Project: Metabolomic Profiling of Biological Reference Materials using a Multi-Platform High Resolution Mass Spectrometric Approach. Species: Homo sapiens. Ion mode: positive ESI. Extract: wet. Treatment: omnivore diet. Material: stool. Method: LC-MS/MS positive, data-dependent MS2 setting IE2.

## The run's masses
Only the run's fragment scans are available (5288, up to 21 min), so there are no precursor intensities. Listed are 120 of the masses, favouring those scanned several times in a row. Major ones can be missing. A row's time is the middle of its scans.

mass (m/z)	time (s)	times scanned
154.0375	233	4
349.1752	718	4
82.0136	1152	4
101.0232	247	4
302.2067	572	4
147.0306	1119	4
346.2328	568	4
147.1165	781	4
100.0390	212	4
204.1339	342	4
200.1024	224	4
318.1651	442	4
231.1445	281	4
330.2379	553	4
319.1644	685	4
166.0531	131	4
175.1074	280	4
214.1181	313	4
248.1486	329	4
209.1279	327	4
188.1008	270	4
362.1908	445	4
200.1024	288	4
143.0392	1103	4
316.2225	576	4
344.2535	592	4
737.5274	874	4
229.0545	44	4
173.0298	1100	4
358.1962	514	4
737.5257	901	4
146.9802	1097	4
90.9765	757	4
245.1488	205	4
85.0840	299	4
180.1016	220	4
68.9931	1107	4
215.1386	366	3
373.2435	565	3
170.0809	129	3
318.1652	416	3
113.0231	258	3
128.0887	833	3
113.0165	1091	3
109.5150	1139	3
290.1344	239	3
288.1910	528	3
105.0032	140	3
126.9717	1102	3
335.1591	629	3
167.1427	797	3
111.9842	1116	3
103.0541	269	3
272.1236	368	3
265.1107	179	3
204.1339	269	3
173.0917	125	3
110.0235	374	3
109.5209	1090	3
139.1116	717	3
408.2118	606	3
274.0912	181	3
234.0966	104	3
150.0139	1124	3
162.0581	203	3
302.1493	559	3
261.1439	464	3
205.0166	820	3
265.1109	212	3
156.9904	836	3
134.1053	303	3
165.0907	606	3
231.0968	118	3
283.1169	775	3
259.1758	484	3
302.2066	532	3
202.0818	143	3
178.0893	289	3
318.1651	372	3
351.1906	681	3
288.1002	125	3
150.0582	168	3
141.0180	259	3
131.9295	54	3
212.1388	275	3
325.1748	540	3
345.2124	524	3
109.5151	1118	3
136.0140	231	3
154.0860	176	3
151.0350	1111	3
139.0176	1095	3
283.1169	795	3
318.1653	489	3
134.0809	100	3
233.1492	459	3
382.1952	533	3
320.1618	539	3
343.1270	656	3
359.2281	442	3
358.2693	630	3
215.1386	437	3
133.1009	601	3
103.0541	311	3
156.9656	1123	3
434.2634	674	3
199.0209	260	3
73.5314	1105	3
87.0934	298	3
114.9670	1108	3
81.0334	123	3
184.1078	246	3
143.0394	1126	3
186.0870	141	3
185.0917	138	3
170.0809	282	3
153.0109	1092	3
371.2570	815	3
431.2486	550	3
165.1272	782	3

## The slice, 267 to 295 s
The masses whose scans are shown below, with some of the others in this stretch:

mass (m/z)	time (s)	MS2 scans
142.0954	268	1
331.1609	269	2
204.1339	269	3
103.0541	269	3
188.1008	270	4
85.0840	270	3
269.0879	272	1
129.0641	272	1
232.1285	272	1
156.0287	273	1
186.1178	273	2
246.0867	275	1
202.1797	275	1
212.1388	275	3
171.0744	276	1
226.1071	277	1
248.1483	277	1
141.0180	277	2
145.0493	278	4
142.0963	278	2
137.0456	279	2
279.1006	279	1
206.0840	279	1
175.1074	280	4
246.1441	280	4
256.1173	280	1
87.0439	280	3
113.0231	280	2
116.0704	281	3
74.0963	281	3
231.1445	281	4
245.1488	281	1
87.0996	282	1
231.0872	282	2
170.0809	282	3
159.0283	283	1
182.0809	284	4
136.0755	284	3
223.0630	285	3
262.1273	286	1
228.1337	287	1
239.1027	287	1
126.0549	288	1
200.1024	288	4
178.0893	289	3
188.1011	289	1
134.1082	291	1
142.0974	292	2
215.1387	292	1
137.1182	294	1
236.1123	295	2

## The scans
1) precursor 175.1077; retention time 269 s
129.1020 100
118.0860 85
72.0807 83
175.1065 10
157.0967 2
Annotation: Likely Gly-Val, CC(C)C(NC(=O)CN)C(=O)O or a close isomer (C7H14N2O3, [M+H]+). Class: Carboxylic acids and derivatives.
Peaks:
m/z 175.1065 precursor
m/z 129.1020 C6H13N2O+ (loss of CH2O2)
m/z 118.0860 C5H12NO2+ (loss of C2H3NO)
m/z 72.0807 C4H10N+

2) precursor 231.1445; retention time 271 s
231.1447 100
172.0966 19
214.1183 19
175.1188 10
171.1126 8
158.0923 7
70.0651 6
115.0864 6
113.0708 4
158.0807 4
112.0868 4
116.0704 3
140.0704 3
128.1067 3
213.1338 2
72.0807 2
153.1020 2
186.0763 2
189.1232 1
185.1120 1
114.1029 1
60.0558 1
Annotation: C9H19N4O3+; most likely C9H18N4O3 as [M+H]+. No structure assigned. Class: Carboxylic acids and derivatives.
Peaks:
m/z 231.1447 precursor
m/z 214.1183 C9H16N3O3+ (loss of NH3)
m/z 213.1338 C9H17N4O2+ (loss of H2O)
m/z 189.1232 C8H17N2O3+ (loss of CH2N2)
m/z 175.1188 C6H15N4O2+ (loss of C3H4O)
m/z 172.0966 C8H14NO3+ (loss of CH5N3)
m/z 171.1126 C8H15N2O2+ (loss of CH4N2O)
m/z 158.0923 C6H12N3O2+ (loss of C3H7NO)
m/z 158.0807 C7H12NO3+ (loss of C2H7N3)
m/z 153.1020 C8H13N2O+ (loss of CH6N2O2)
m/z 140.0704 C7H10NO2+ (loss of C2H9N3O)
m/z 128.1067 C7H14NO+
m/z 116.0704 C5H10NO2+
m/z 115.0864 C5H11N2O+
m/z 114.1029 C5H12N3+
m/z 113.0708 C5H9N2O+
m/z 112.0868 C5H10N3+
m/z 72.0807 C4H10N+
m/z 70.0651 C4H8N+

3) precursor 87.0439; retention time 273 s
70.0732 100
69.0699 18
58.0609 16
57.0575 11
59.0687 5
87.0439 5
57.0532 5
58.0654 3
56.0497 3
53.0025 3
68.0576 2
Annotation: Best ion formula, uncertain: C4H7O2+. Possibly formed in the source. Much of the strong signal is not assigned to this ion.

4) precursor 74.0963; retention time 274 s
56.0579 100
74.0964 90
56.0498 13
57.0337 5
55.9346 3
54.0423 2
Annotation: The ion is C4H12N+.

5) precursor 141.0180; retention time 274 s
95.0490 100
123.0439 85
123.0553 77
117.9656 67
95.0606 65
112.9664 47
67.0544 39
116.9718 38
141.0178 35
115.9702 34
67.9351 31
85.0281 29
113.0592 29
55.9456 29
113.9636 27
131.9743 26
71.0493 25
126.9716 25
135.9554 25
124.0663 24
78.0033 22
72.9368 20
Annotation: The ion is C6H5O4+. A better scan would help confirm this.

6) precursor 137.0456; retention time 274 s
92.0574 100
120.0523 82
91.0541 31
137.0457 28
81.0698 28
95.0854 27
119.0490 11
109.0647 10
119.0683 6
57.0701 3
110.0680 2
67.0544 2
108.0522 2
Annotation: C5H5N4O+; most likely C5H4N4O as [M+H]+. No structure assigned. Much of the strong signal is not assigned to this ion.

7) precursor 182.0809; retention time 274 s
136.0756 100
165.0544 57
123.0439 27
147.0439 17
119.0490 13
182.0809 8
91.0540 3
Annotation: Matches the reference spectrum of Tyrosine. Formula C9H11NO3, ion [M+H]+, structure NC(Cc1ccc(O)cc1)C(=O)O.
Peaks:
m/z 182.0809 precursor
m/z 165.0544 C9H9O3+ (loss of NH3)
m/z 147.0439 C9H7O2+ (loss of H2O + NH3)
m/z 136.0756 C8H10NO+ (loss of CH2O2)
m/z 123.0439 C7H7O2+ (loss of C2H5NO)
m/z 119.0490 C8H7O+ (loss of CH5NO2)
m/z 91.0540 C7H7+ (loss of C2H5NO3)

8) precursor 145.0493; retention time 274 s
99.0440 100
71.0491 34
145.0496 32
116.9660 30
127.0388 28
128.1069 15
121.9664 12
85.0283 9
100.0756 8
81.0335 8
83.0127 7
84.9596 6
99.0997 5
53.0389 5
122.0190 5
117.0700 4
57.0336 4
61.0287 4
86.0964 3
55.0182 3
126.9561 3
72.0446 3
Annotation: The ion is C6H9O4+.
Peaks:
m/z 145.0496 precursor
m/z 127.0388 C6H7O3+ (loss of H2O)
m/z 99.0440 C5H7O2+ (loss of CH2O2)
m/z 85.0283 C4H5O2+ (loss of C2H4O2)
m/z 83.0127 C4H3O2+ (loss of C2H6O2)
m/z 81.0335 C5H5O+ (loss of CH2O2 + H2O)
m/z 71.0491 C4H7O+ (loss of C2H2O3)
m/z 53.0389 C4H5+ (loss of C2H4O4)

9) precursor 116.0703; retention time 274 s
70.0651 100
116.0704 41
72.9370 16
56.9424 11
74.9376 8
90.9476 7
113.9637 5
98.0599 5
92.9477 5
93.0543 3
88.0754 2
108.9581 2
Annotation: The ion is C5H10NO2+. Class: Carboxylic acids and derivatives. Possibly formed in the source.
Peaks:
m/z 116.0704 precursor
m/z 98.0599 C5H8NO+ (loss of H2O)
m/z 70.0651 C4H8N+ (loss of CH2O2)

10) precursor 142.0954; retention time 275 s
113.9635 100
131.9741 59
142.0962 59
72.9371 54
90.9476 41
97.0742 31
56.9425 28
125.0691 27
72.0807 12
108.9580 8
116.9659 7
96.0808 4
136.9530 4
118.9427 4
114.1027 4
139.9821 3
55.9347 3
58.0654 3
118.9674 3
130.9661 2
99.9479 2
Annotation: Likely inorganic or metal-containing ion.

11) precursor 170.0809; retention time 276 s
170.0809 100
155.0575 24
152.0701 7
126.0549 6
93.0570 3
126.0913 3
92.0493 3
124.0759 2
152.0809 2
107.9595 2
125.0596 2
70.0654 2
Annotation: C8H12NO3+; most likely C8H11NO3 as [M+H]+. No structure assigned.
Peaks:
m/z 170.0809 precursor
m/z 155.0575 C7H9NO3+•
m/z 152.0701 C8H10NO2+ (loss of H2O)
m/z 126.0913 C7H12NO+ (loss of CO2)
m/z 126.0549 C6H8NO2+ (loss of C2H4O)
m/z 125.0596 C7H9O2+ (loss of CH3NO)
m/z 124.0759 C7H10NO+ (loss of CH2O2)
m/z 93.0570 C6H7N+•
m/z 92.0493 C6H6N+ (loss of C2H6O3)
m/z 70.0654 C4H8N+

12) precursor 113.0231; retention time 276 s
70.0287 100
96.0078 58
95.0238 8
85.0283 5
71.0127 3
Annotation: Best ion formula, uncertain: C5H5O3+.

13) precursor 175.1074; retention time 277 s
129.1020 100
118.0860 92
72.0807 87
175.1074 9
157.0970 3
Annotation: Neutral formula C7H14N2O3 ([M+H]+); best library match Gly-Val, SMILES CC(C)C(N=C(O)CN)C(=O)O. Ambiguous: CC(CC(N)=O)NC(C)C(=O)O fits too. Belongs to Organic acids and derivatives / Carboxylic acids and derivatives.
Peaks:
m/z 175.1074 precursor
m/z 157.0970 C7H13N2O2+ (loss of H2O)
m/z 129.1020 C6H13N2O+ (loss of CH2O2)
m/z 118.0860 C5H12NO2+ (loss of C2H3NO)
m/z 72.0807 C4H10N+

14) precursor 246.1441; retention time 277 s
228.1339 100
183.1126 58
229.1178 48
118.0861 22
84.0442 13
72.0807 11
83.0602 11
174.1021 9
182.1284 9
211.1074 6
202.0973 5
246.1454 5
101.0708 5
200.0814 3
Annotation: C10H20N3O4+; most likely C10H19N3O4 as [M+H]+. No structure assigned. Class: Carboxylic acids and derivatives.
Peaks:
m/z 246.1454 precursor
m/z 229.1178 C10H17N2O4+ (loss of NH3)
m/z 228.1339 C10H18N3O3+ (loss of H2O)
m/z 211.1074 C10H15N2O3+ (loss of H2O + NH3)
m/z 183.1126 C9H15N2O2+ (loss of CH5NO2)
m/z 182.1284 C9H16N3O+ (loss of CH2O2 + H2O)
m/z 174.1021 C10H12N3+
m/z 118.0861 C5H12NO2+
m/z 101.0708 C4H9N2O+
m/z 84.0442 C4H6NO+
m/z 83.0602 C4H7N2+
m/z 72.0807 C4H10N+
Candidates for C10H19N3O4 [M+H]+, with the chance of each:
Glutaminyl-Valine, CC(C)C(NC(=O)C(N)CCC(N)=O)C(=O)O: 0.24
something else: 0.76

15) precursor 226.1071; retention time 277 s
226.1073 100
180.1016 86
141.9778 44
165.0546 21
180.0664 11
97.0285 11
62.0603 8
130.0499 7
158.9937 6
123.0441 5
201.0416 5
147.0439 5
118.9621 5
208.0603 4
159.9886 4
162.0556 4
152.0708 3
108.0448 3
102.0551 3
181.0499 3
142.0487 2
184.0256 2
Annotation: C11H16NO4+; most likely C11H15NO4 as [M+H]+. No structure assigned. Class: Carboxylic acids and derivatives.
Peaks:
m/z 226.1073 precursor
m/z 180.1016 C10H14NO2+ (loss of CH2O2)
m/z 165.0546 C9H9O3+ (loss of C2H7NO)
m/z 162.0556 C9H8NO2+
m/z 147.0439 C9H7O2+
m/z 130.0499 C5H8NO3+ (loss of C6H8O)
m/z 123.0441 C7H7O2+
m/z 97.0285 C5H5O2+
m/z 62.0603 C2H8NO+

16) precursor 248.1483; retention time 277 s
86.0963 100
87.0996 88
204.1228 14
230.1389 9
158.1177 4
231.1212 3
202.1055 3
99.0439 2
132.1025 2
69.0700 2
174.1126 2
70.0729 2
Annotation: Best ion formula, uncertain: C11H22NO5+.
Peaks:
m/z 230.1389 C11H20NO4+ (loss of H2O)
m/z 204.1228 C9H18NO4+ (loss of C2H4O)
m/z 158.1177 C8H16NO2+ (loss of C3H6O3)
m/z 86.0963 C5H12N+

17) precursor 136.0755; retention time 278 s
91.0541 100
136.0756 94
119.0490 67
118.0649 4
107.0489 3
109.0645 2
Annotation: The ion is C8H10NO+. Possibly formed in the source.
Peaks:
m/z 136.0756 precursor
m/z 119.0490 C8H7O+ (loss of NH3)
m/z 118.0649 C8H8N+ (loss of H2O)
m/z 91.0541 C7H7+ (loss of CH3NO)

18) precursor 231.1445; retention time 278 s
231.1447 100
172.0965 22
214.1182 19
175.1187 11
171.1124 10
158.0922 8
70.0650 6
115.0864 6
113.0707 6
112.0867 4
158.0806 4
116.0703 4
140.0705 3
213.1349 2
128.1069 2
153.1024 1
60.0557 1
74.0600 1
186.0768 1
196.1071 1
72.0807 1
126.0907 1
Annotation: C9H19N4O3+; most likely C9H18N4O3 as [M+H]+. No structure assigned. Class: Carboxylic acids and derivatives.
Peaks:
m/z 231.1447 precursor
m/z 214.1182 C9H16N3O3+ (loss of NH3)
m/z 213.1349 C9H17N4O2+ (loss of H2O)
m/z 196.1071 C9H14N3O2+ (loss of H2O + NH3)
m/z 175.1187 C6H15N4O2+ (loss of C3H4O)
m/z 172.0965 C8H14NO3+ (loss of CH5N3)
m/z 171.1124 C8H15N2O2+ (loss of CH4N2O)
m/z 158.0922 C6H12N3O2+ (loss of C3H7NO)
m/z 158.0806 C7H12NO3+ (loss of C2H7N3)
m/z 153.1024 C8H13N2O+ (loss of CH6N2O2)
m/z 140.0705 C7H10NO2+ (loss of C2H9N3O)
m/z 128.1069 C7H14NO+
m/z 126.0907 C7H12NO+
m/z 116.0703 C5H10NO2+
m/z 115.0864 C5H11N2O+
m/z 113.0707 C5H9N2O+
m/z 112.0867 C5H10N3+
m/z 74.0600 C3H8NO+
m/z 72.0807 C4H10N+
m/z 70.0650 C4H8N+

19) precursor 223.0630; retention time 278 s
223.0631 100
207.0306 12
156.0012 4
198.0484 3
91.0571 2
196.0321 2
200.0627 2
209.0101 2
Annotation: Likely siloxane background ion.

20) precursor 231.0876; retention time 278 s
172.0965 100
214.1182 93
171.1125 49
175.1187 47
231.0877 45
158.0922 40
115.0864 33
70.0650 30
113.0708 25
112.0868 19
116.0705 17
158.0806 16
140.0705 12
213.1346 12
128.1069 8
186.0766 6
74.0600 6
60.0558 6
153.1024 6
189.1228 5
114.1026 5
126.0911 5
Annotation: Fragments with one fitting formula: 171.1125 C8H15N2O2+, 153.1024 C8H13N2O+, 140.0705 C7H10NO2+, 128.1069 C7H14NO+, 116.0705 C5H10NO2+, 115.0864 C5H11N2O+, 113.0708 C5H9N2O+, 74.0600 C3H8NO+, 70.0650 C4H8N+. Commonly read as 70.0650 (proline immonium), though other structures fit.

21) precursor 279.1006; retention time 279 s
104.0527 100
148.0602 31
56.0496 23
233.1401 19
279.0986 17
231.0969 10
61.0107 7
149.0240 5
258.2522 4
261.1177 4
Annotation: [M+H]+ of C10H18N2O5S; a weak lead is Met-Glu, CSCCC(N)C(=O)NC(CCC(=O)O)C(=O)O or something close to it. Class: Carboxylic acids and derivatives.
Peaks:
m/z 279.0986 precursor
m/z 231.0969 C9H15N2O5+ (loss of CH4S)
m/z 149.0240 C8H5O3+
m/z 148.0602 C5H10NO4+
m/z 104.0527 C4H10NS+
m/z 61.0107 C2H5S+
m/z 56.0496 C3H6N+

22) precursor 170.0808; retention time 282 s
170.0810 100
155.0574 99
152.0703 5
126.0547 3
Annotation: C8H12NO3+; most likely C8H11NO3 as [M+H]+. No structure assigned.
Peaks:
m/z 170.0810 precursor
m/z 155.0574 C7H9NO3+•
m/z 152.0703 C8H10NO2+ (loss of H2O)

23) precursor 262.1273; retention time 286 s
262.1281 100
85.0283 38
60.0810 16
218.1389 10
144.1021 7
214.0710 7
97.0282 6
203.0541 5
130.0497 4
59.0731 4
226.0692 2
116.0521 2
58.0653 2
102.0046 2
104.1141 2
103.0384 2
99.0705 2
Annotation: acylcarnitine; CAR 4:1;O2; C11H19NO6; [M+H]+.
Peaks:
m/z 262.1281 precursor
m/z 218.1389 C10H20NO4+ (loss of CO2)
m/z 214.0710 C9H12NO5+
m/z 203.0541 C8H11O6+ (loss of C3H9N)
m/z 144.1021 C7H14NO2+
m/z 130.0497 C5H8NO3+
m/z 103.0384 C4H7O3+
m/z 97.0282 C5H5O2+
m/z 85.0283 C4H5O2+
m/z 60.0810 C3H10N+
m/z 58.0653 C3H8N+

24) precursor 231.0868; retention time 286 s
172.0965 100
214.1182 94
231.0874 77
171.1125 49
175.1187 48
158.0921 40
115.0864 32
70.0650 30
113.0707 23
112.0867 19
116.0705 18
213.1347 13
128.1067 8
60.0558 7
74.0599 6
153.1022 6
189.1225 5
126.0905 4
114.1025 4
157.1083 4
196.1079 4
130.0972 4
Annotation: Fragments with one fitting formula: 153.1022 C8H13N2O+, 115.0864 C5H11N2O+, 113.0707 C5H9N2O+, 112.0867 C5H10N3+, 74.0599 C3H8NO+, 70.0650 C4H8N+. Commonly read as 70.0650 (proline immonium), though other structures fit.

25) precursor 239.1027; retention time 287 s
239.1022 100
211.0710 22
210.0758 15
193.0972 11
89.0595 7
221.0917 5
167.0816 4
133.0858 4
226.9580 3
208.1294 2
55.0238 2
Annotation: Best ion formula, uncertain: C11H15N2O4+.
Peaks:
m/z 239.1022 precursor
m/z 221.0917 C11H13N2O3+ (loss of H2O)
m/z 211.0710 C9H11N2O4+ (loss of C2H4)
m/z 210.0758 C10H12NO4+ (loss of CH3N)
m/z 193.0972 C10H13N2O2+ (loss of CH2O2)
m/z 167.0816 C8H11N2O2+ (loss of C3H4O2)
m/z 89.0595 C4H9O2+

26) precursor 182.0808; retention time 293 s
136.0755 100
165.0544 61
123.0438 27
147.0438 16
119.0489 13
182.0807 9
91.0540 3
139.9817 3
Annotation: C9H11NO3, seen as [M+H]+. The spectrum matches Tyrosine, NC(Cc1ccc(O)cc1)C(=O)O (MSI level 2).
Peaks:
m/z 182.0807 precursor
m/z 165.0544 C9H9O3+ (loss of NH3)
m/z 147.0438 C9H7O2+ (loss of H2O + NH3)
m/z 136.0755 C8H10NO+ (loss of CH2O2)
m/z 123.0438 C7H7O2+ (loss of C2H5NO)
m/z 119.0489 C8H7O+ (loss of CH5NO2)
m/z 91.0540 C7H7+ (loss of C2H5NO3)

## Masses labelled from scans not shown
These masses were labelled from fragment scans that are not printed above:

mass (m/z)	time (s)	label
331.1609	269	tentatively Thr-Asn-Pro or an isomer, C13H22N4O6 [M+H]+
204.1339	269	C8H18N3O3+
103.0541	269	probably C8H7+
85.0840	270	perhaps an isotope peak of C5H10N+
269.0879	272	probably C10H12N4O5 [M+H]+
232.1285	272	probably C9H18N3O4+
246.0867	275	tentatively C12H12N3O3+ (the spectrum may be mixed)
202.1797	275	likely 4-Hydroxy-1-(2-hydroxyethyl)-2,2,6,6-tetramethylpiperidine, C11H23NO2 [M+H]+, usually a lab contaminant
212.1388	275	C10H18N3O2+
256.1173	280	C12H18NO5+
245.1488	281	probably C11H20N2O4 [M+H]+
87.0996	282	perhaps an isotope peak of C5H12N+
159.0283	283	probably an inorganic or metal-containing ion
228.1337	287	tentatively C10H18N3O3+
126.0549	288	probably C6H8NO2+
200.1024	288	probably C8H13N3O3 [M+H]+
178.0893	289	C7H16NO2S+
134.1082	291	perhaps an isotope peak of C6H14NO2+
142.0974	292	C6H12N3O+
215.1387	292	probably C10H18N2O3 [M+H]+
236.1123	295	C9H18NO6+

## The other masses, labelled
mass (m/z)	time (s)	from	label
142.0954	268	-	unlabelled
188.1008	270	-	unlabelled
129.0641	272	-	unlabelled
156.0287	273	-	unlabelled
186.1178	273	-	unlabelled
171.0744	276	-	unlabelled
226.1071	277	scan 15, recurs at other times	probably C11H15NO4 [M+H]+ (perhaps background, or a peak's tail)
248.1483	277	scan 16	tentatively C11H22NO5+
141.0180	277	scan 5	probably C6H5O4+
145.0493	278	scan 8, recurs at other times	C6H9O4+ (perhaps background, or a peak's tail)
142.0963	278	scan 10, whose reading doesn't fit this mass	unlabelled
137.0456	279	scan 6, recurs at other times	probably C5H4N4O [M+H]+ (the spectrum may be mixed) (perhaps background, or a peak's tail)
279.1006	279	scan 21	tentatively Met-Glu or an isomer, C10H18N2O5S [M+H]+
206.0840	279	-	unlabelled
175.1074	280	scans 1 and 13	likely Gly-Val or an isomer, C7H14N2O3 [M+H]+
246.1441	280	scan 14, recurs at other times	probably C10H19N3O4 [M+H]+ (perhaps background, or a peak's tail)
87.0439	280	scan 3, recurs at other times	tentatively C4H7O2+ (the spectrum may be mixed) (perhaps background, or a peak's tail)
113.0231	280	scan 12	tentatively C5H5O3+
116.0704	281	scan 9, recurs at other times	C5H10NO2+ (perhaps background, or a peak's tail)
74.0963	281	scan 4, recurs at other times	probably C4H12N+ (perhaps background, or a peak's tail)
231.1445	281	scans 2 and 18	probably C9H18N4O3 [M+H]+
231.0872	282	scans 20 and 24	unlabelled
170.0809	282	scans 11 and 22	probably C8H11NO3 [M+H]+
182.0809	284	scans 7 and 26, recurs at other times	putatively Tyrosine, C9H11NO3 [M+H]+ (perhaps background, or a peak's tail)
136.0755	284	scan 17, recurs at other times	C8H10NO+ (perhaps background, or a peak's tail)
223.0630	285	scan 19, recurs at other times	probably a siloxane background ion (perhaps background, or a peak's tail)
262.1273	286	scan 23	CAR 4:1;O2, C11H19NO6 [M+H]+
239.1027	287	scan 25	tentatively C11H15N2O4+
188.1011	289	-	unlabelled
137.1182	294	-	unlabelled